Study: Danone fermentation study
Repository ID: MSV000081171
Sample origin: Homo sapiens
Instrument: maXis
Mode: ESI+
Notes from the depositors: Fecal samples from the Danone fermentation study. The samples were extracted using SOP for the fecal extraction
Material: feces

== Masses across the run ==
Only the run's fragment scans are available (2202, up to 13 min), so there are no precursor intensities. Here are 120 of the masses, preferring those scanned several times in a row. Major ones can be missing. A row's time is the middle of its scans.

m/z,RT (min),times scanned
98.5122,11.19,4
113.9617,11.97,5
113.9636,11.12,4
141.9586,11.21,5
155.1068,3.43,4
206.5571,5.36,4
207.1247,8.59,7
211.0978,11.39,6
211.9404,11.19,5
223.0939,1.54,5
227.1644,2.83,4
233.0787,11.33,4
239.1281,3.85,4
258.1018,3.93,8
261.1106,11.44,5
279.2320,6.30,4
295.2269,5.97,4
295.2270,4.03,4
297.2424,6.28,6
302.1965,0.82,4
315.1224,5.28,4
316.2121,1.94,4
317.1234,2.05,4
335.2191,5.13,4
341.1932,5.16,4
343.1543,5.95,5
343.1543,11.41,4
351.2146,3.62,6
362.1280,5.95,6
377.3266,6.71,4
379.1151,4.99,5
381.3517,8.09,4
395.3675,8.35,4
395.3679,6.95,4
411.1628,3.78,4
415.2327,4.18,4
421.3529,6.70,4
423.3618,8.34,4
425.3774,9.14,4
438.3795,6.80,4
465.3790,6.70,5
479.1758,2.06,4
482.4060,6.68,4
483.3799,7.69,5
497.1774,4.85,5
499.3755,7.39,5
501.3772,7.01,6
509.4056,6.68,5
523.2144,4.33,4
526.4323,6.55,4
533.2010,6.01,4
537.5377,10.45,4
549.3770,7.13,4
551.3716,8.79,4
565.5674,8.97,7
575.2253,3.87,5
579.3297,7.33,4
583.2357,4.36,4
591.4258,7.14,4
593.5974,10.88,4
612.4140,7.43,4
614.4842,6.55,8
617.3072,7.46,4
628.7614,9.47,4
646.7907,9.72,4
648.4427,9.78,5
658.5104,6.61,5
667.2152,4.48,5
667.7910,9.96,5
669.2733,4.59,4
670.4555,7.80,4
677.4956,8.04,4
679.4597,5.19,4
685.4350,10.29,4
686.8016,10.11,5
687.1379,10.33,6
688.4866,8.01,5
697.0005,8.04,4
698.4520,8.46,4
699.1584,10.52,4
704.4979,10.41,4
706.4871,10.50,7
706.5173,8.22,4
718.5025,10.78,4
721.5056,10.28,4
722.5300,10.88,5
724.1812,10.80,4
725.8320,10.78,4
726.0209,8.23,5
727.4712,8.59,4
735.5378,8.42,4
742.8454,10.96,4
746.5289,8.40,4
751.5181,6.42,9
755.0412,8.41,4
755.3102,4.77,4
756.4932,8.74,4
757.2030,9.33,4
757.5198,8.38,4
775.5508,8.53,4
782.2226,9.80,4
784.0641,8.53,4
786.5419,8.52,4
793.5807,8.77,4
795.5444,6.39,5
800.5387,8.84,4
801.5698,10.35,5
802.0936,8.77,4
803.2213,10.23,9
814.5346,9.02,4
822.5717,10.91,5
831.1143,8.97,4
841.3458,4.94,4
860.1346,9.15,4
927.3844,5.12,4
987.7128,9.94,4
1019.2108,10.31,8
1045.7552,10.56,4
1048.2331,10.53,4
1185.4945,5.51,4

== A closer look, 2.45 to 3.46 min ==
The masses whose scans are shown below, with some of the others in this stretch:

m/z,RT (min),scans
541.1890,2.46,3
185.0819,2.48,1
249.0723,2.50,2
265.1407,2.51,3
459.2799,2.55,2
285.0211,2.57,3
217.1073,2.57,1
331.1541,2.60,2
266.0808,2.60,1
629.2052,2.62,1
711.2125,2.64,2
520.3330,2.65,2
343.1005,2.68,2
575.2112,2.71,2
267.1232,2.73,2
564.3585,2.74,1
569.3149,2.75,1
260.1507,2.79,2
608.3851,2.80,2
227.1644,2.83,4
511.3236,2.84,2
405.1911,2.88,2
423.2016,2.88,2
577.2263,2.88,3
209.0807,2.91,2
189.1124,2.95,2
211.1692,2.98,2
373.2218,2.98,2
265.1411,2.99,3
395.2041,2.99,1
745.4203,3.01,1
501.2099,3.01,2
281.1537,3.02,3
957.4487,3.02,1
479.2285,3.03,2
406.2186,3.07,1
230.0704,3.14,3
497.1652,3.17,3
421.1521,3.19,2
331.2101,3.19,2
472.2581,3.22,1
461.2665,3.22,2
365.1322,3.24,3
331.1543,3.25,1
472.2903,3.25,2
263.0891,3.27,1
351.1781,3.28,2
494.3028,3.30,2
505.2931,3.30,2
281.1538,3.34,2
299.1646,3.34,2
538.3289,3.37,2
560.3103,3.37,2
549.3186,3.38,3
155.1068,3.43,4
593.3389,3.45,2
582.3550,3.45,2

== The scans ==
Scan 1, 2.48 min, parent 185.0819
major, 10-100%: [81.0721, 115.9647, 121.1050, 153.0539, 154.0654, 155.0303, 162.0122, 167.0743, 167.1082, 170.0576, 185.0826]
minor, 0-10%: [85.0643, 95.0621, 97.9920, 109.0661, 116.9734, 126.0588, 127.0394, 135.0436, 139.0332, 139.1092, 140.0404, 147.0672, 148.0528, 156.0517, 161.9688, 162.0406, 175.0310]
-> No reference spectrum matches. Formula: undetermined. Fragments with one fitting formula: 127.0394 C6H7O3+.

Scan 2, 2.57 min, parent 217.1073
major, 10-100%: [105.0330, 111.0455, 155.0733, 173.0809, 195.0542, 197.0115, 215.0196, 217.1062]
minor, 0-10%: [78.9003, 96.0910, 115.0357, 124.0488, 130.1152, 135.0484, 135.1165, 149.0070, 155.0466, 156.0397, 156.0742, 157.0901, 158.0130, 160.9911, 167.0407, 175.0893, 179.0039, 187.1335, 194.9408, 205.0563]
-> Ion formula probably C9H14N4NaO+. This scan alone may not settle the call.

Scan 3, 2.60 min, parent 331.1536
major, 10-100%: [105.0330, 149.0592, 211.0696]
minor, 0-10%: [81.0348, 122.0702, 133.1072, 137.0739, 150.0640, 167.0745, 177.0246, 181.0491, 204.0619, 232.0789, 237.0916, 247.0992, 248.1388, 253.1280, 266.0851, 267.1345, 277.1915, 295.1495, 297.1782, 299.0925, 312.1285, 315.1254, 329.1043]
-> C19H23O5+; most likely C19H22O5 as [M+H]+. No structure assigned.
Peak assignments:
181.0491 = C9H9O4+
149.0592 = C9H9O2+
105.0330 = C7H5O+

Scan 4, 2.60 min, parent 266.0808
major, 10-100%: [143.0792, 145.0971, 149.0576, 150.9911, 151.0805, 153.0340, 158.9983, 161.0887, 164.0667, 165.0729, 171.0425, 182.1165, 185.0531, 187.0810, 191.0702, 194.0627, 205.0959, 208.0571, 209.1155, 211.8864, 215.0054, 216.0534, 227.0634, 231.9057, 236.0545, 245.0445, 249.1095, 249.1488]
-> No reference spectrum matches. Formula: undetermined. Fragments with one fitting formula: 145.0971 C6H13N2O2+.

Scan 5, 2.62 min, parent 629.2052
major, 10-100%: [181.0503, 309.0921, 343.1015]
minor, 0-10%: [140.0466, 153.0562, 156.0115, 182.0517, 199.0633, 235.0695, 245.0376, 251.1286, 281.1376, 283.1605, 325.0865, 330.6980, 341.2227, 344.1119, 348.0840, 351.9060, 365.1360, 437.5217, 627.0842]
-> C28H37O16+; most likely C28H36O16 as [M+H]+. No structure assigned.
Peak assignments:
343.1015 = C15H19O9+
325.0865 = C22H13O3+
309.0921 = C22H13O2+
281.1376 = C15H21O5+
251.1286 = C14H19O4+
181.0503 = C9H9O4+

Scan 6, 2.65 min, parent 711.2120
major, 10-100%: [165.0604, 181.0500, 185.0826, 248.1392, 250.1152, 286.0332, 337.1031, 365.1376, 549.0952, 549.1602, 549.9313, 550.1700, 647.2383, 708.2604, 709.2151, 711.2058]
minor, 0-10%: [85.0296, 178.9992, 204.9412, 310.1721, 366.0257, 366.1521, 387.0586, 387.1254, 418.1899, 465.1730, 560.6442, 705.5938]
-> Ion formula probably C30H40NaO18+. This scan alone may not settle the call.
Peak assignments:
711.2058 = C30H40NaO18+ precursor
387.1254 = C15H24NaO10+
365.1376 = C22H21O5+
337.1031 = C18H18NaO5+
310.1721 = C24H22+•
286.0332 = C11H10O9+•
181.0500 = C9H9O4+

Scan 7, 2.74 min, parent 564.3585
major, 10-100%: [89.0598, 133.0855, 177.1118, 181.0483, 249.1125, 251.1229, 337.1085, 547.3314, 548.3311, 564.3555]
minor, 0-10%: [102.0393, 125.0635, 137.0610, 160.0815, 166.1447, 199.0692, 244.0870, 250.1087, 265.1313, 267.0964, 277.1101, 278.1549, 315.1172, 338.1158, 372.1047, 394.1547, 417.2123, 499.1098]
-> Likely dodecaethylene glycol, OCCOCCOCCOCCOCCOCCOCCOCCOCCOCCOCCOCCO (C24H50O13, [M+NH4]+).
Structure candidates for C24H50O13 [M+NH4]+, most likely first:
dodecaethylene glycol, OCCOCCOCCOCCOCCOCCOCCOCCOCCOCCOCCOCCO, p=0.83
not listed, p=0.17
Peak assignments:
564.3555 = C24H54NO13+ precursor
547.3314 = C24H51O13+ (loss of NH3)
394.1547 = C12H28NO13+
278.1549 = C19H20NO+
249.1125 = C14H17O4+
181.0483 = C9H9O4+
177.1118 = C8H17O4+ (*CCOCCOCCOCCO)
133.0855 = C6H13O3+ (*CCOCCOCCO)
89.0598 = C4H9O2+ (*CCOCCO)

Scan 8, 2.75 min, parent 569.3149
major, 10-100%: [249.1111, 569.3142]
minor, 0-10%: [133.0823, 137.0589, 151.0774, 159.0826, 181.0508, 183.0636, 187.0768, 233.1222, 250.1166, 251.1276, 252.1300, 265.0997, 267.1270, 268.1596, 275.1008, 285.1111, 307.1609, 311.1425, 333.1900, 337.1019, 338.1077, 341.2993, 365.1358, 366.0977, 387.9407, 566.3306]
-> Appears at about the same time as scan 7, and the two masses fit one molecule, C24H50O13, as [M+NH4]+ there and [M+Na]+ here. So this ion is probably C24H50NaO13+.

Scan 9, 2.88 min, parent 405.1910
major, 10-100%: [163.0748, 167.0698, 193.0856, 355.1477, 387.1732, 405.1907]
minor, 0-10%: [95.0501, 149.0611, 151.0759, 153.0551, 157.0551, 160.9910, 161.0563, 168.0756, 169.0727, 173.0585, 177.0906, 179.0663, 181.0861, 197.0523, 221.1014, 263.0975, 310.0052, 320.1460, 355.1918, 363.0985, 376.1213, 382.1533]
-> C22H29O7+; most likely C22H28O7 as [M+H]+. No structure assigned.
Structure candidates, most likely first:
COc1cc(CCC(=O)CC(O)CCc2cc(OC)c(O)c(OC)c2)ccc1O as [M+H]+, p=0.14
5,5'-Dimethoxysecoisolariciresinol, COc1cc(CC(CO)C(CO)Cc2cc(OC)c(O)c(OC)c2)cc(OC)c1O as [M+H-H2O]+, p=0.06
not listed, p=0.80
Peak assignments:
405.1907 = C22H29O7+ precursor
221.1014 = C9H17O6+
193.0856 = C11H13O3+
181.0861 = C10H13O3+
173.0585 = C11H9O2+
167.0698 = C9H11O3+
163.0748 = C10H11O2+
153.0551 = C8H9O3+
151.0759 = C9H11O2+

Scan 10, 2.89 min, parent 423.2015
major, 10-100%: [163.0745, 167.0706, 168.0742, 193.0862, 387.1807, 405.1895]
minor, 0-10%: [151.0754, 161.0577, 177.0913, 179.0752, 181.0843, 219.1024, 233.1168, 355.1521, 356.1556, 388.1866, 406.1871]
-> Tentatively 5,5'-Dimethoxysecoisolariciresinol, COc1cc(CC(CO)C(CO)Cc2cc(OC)c(O)c(OC)c2)cc(OC)c1O (C22H30O8, [M+H]+). Likely class: Dibenzylbutane lignans.
Structure candidates for C22H30O8 [M+H]+, most likely first:
5,5'-Dimethoxysecoisolariciresinol, COc1cc(CC(CO)C(CO)Cc2cc(OC)c(O)c(OC)c2)cc(OC)c1O, p=0.57
not listed, p=0.43
Peak assignments:
405.1895 = C22H29O7+ (loss of H2O)
387.1807 = C22H27O6+ (loss of 2 H2O)
355.1521 = C21H23O5+
219.1024 = C13H15O3+
193.0862 = C11H13O3+
167.0706 = C9H11O3+
163.0745 = C10H11O2+

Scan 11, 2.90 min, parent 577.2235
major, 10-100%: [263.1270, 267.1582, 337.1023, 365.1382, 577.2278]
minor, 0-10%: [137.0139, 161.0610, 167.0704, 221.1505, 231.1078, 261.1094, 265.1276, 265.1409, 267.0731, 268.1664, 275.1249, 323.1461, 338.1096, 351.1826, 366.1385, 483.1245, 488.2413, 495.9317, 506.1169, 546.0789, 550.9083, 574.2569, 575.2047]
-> Ion formula probably C27H38NaO12+. This scan alone may not settle the call.
Peak assignments:
577.2278 = C27H38NaO12+ precursor
337.1023 = C18H18NaO5+
323.1461 = C15H24NaO6+
275.1249 = C14H20NaO4+
267.1582 = C15H23O4+
265.1409 = C13H22NaO4+
265.1276 = C11H21O7+
263.1270 = C15H19O4+
261.1094 = C13H18NaO4+
221.1505 = C12H22NaO2+
167.0704 = C9H11O3+

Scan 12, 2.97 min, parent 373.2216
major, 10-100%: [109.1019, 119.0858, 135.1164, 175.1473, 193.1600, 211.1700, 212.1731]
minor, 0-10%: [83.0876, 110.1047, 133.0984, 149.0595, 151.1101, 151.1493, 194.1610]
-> Tentatively CC1=C(CCC(C)OC2OC(CO)C(O)C(O)C2O)C(C)(C)CC(=O)C1 or a related isomer (C19H32O7, [M+H]+). Likely class: Fatty Acyls.
Peak assignments:
211.1700 = C13H23O2+
175.1473 = C13H19+
149.0595 = C9H9O2+
135.1164 = C10H15+
119.0858 = C9H11+
109.1019 = C8H13+

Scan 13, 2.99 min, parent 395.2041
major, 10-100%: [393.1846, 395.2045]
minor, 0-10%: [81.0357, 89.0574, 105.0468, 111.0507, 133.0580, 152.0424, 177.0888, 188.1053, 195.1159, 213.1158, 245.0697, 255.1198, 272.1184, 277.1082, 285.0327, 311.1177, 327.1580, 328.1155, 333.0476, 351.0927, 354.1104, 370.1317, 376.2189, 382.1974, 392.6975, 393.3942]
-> Comes out with scan 12, and the two masses fit one molecule, C19H32O7, as [M+H]+ there and [M+Na]+ here. So this ion is probably C19H32NaO7+.

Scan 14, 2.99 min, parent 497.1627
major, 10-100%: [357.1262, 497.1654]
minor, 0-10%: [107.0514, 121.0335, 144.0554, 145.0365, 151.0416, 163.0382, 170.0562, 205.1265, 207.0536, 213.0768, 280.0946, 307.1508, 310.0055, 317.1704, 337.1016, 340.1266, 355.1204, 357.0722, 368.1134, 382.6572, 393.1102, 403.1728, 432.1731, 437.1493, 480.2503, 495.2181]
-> Ion formula probably C23H29O12+. This scan alone may not settle the call.

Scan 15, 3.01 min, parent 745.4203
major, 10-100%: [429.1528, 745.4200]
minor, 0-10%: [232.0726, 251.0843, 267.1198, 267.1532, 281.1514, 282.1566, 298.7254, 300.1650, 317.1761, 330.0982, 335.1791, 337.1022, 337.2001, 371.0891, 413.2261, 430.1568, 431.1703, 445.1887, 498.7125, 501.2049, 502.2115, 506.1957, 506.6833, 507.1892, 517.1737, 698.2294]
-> Ion formula probably C32H66NaO17+. Another ion of the same compound would help confirm this.

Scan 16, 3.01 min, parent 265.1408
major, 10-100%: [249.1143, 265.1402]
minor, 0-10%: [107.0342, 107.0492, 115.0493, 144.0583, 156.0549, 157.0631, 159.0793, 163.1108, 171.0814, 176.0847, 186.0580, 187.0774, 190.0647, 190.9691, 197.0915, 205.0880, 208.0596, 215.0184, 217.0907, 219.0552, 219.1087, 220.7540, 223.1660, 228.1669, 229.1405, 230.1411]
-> Ion formula probably C13H22NaO4+. This scan alone may not settle the call.

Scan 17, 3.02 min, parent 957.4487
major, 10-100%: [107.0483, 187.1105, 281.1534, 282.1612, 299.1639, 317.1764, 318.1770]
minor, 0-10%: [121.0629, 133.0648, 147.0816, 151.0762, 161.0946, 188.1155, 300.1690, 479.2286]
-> Ion formula C50H69O18+; adduct and structure open.
Peak assignments:
479.2286 = C25H35O9+
299.1639 = C19H23O3+
282.1612 = C19H22O2+•
281.1534 = C19H21O2+
187.1105 = C13H15O+
133.0648 = C9H9O+
107.0483 = C7H7O+

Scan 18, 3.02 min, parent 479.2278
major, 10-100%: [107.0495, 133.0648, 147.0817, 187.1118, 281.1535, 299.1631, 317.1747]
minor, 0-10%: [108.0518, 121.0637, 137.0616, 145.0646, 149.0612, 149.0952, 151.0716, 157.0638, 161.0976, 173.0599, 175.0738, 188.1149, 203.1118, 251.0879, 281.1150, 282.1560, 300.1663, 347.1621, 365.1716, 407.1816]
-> Tentatively OCC1OC(OC(CCc2ccc(O)cc2)CC(O)CCc2ccc(O)cc2)C(O)C(O)C1O or a related isomer (C25H34O9, [M+H]+). Likely class: Diarylheptanoids.
Structure candidates for C25H34O9 [M+H]+, most likely first:
OCC1OC(OC(CCc2ccc(O)cc2)CC(O)CCc2ccc(O)cc2)C(O)C(O)C1O, p=0.32
OCC1OC(OC(CCc2ccc(O)cc2)C(O)CCCc2ccc(O)cc2)C(O)C(O)C1O, p=0.04
not listed, p=0.64
Peak assignments:
347.1621 = C23H23O3+
317.1747 = C19H25O4+
299.1631 = C19H23O3+
281.1535 = C19H21O2+
187.1118 = C13H15O+
173.0599 = C11H9O2+
133.0648 = C9H9O+
121.0637 = C8H9O+
107.0495 = C7H7O+

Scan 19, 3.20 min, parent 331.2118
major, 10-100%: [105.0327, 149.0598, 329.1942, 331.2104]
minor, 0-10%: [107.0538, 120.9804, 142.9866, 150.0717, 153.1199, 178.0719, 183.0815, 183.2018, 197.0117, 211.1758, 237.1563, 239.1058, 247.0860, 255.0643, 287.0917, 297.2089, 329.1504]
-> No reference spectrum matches. Candidate ion formulas, none certain: C17H31O6+, score 0.25.

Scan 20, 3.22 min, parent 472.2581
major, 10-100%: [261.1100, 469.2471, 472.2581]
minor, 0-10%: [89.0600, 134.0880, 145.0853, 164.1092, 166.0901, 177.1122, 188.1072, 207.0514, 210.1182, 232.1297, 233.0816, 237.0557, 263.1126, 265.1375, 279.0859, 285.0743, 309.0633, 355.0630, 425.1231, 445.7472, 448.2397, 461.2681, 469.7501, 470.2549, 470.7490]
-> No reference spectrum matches. Formula: undetermined. Fragments with one fitting formula: 89.0600 C4H9O2+. Often a marker: 89.0600 (polyethylene glycol unit); isomers are possible.

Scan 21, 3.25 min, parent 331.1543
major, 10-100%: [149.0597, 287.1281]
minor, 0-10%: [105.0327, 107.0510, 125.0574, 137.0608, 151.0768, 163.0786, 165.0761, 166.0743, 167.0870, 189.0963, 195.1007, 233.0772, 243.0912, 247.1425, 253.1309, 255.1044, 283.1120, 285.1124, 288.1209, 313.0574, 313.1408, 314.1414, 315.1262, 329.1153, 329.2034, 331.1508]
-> C19H23O5+; most likely C19H22O5 as [M+H]+. No structure assigned.
Peak assignments:
331.1508 = C19H23O5+ precursor
287.1281 = C17H19O4+ (loss of C2H4O)
285.1124 = C17H17O4+ (loss of C2H6O)
195.1007 = C11H15O3+
165.0761 = C6H13O5+
149.0597 = C9H9O2+
105.0327 = C7H5O+

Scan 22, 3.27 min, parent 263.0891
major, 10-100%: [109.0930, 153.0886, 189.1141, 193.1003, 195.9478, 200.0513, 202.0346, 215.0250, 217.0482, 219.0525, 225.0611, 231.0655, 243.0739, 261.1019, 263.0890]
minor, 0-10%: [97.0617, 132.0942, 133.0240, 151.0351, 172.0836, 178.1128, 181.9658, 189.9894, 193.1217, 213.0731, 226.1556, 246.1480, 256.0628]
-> Ion formula probably C12H16NaO5+. This scan alone may not settle the call.

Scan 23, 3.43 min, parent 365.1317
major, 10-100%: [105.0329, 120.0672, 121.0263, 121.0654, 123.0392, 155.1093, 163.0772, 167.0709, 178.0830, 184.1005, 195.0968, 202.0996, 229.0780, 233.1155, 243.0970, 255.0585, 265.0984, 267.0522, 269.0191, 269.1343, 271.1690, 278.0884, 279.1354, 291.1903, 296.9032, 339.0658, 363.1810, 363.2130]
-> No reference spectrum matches. Formula: undetermined. Fragments with one fitting formula: 167.0709 C9H11O3+, 121.0654 C8H9O+.

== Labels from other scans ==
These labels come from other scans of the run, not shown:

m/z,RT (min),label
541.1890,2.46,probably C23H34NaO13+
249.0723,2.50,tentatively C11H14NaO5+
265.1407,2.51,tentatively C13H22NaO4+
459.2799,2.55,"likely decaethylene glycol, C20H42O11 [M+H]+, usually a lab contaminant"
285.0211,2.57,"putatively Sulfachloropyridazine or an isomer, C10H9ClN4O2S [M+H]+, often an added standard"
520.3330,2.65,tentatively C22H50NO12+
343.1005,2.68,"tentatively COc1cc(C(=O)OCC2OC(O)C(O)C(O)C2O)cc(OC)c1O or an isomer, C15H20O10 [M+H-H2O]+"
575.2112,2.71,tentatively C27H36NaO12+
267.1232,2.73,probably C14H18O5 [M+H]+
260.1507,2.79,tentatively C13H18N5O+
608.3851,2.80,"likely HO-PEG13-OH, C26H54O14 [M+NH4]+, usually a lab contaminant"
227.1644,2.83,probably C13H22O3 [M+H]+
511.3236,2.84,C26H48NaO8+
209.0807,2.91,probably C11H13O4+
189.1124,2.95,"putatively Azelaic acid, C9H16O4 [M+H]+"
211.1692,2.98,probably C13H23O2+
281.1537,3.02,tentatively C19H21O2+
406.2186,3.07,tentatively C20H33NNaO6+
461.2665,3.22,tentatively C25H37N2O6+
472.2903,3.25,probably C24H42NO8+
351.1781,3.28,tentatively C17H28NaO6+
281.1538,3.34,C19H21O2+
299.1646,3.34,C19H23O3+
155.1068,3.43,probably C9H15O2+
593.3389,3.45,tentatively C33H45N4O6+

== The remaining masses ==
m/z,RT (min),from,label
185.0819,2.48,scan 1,unlabelled
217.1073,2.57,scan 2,tentatively C9H14N4NaO+
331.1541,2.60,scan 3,probably C19H22O5 [M+H]+
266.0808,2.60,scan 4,unlabelled
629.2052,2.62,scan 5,probably C28H36O16 [M+H]+
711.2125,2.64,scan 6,tentatively C30H40NaO18+
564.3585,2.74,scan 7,"likely dodecaethylene glycol, C24H50O13 [M+NH4]+, usually a lab contaminant"
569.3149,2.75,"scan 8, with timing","probably [M+Na]+ of the molecule that gives 564.3585 (likely dodecaethylene glycol), usually a lab contaminant"
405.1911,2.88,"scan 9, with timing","probably [M+H-H2O]+ of the molecule that gives 423.2016 (tentatively 5,5'-Dimethoxysecoisolariciresinol)"
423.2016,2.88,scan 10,"tentatively 5,5'-Dimethoxysecoisolariciresinol, C22H30O8 [M+H]+"
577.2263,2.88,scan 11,tentatively C27H38NaO12+
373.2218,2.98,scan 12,"tentatively CC1=C(CCC(C)OC2OC(CO)C(O)C(O)C2O)C(C)(C)CC(=O)C1 or an isomer, C19H32O7 [M+H]+"
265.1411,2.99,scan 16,tentatively C13H22NaO4+
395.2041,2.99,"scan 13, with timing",probably [M+Na]+ of the molecule that gives 373.2218 (C19H32O7)
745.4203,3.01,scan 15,tentatively C32H66NaO17+
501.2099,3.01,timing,probably [M+Na]+ of the molecule that gives 479.2285 (C25H34O9)
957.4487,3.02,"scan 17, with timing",probably [2M+H]+ of the molecule that gives 479.2285 (C25H34O9)
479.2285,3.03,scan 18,"tentatively OCC1OC(OC(CCc2ccc(O)cc2)CC(O)CCc2ccc(O)cc2)C(O)C(O)C1O or an isomer, C25H34O9 [M+H]+"
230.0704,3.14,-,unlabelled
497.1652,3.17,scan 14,tentatively C23H29O12+
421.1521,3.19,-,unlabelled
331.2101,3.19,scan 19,unlabelled
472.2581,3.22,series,"likely a PEG-type polymer or detergent, one of a series with steps of C2H4O"
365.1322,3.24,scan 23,unlabelled
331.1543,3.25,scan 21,probably C19H22O5 [M+H]+
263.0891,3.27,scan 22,tentatively C12H16NaO5+
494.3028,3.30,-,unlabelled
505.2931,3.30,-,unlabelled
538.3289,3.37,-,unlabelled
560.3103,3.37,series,"likely a PEG-type polymer or detergent, one of a series with steps of C2H4O"
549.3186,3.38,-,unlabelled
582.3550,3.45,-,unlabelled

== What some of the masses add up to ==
- At 2.74 min, 2 masses probably come from one molecule, likely dodecaethylene glycol (C24H50O13), usually a lab contaminant: 564.3585 [M+NH4]+ and 569.3149 [M+Na]+.
- At 2.88 min, 2 masses probably come from one molecule, tentatively 5,5'-Dimethoxysecoisolariciresinol (C22H30O8): 423.2016 [M+H]+ and 405.1911 [M+H-H2O]+.
- At 2.98 min, 2 masses probably come from one molecule, tentatively CC1=C(CCC(C)OC2OC(CO)C(O)C(O)C2O)C(C)(C)CC(=O)C1 or an isomer (C19H32O7): 373.2218 [M+H]+ and 395.2041 [M+Na]+.
- At 3.03 min, 3 masses probably come from one molecule, tentatively OCC1OC(OC(CCc2ccc(O)cc2)CC(O)CCc2ccc(O)cc2)C(O)C(O)C1O or an isomer (C25H34O9): 479.2285 [M+H]+, 501.2099 [M+Na]+ and 957.4487 [2M+H]+.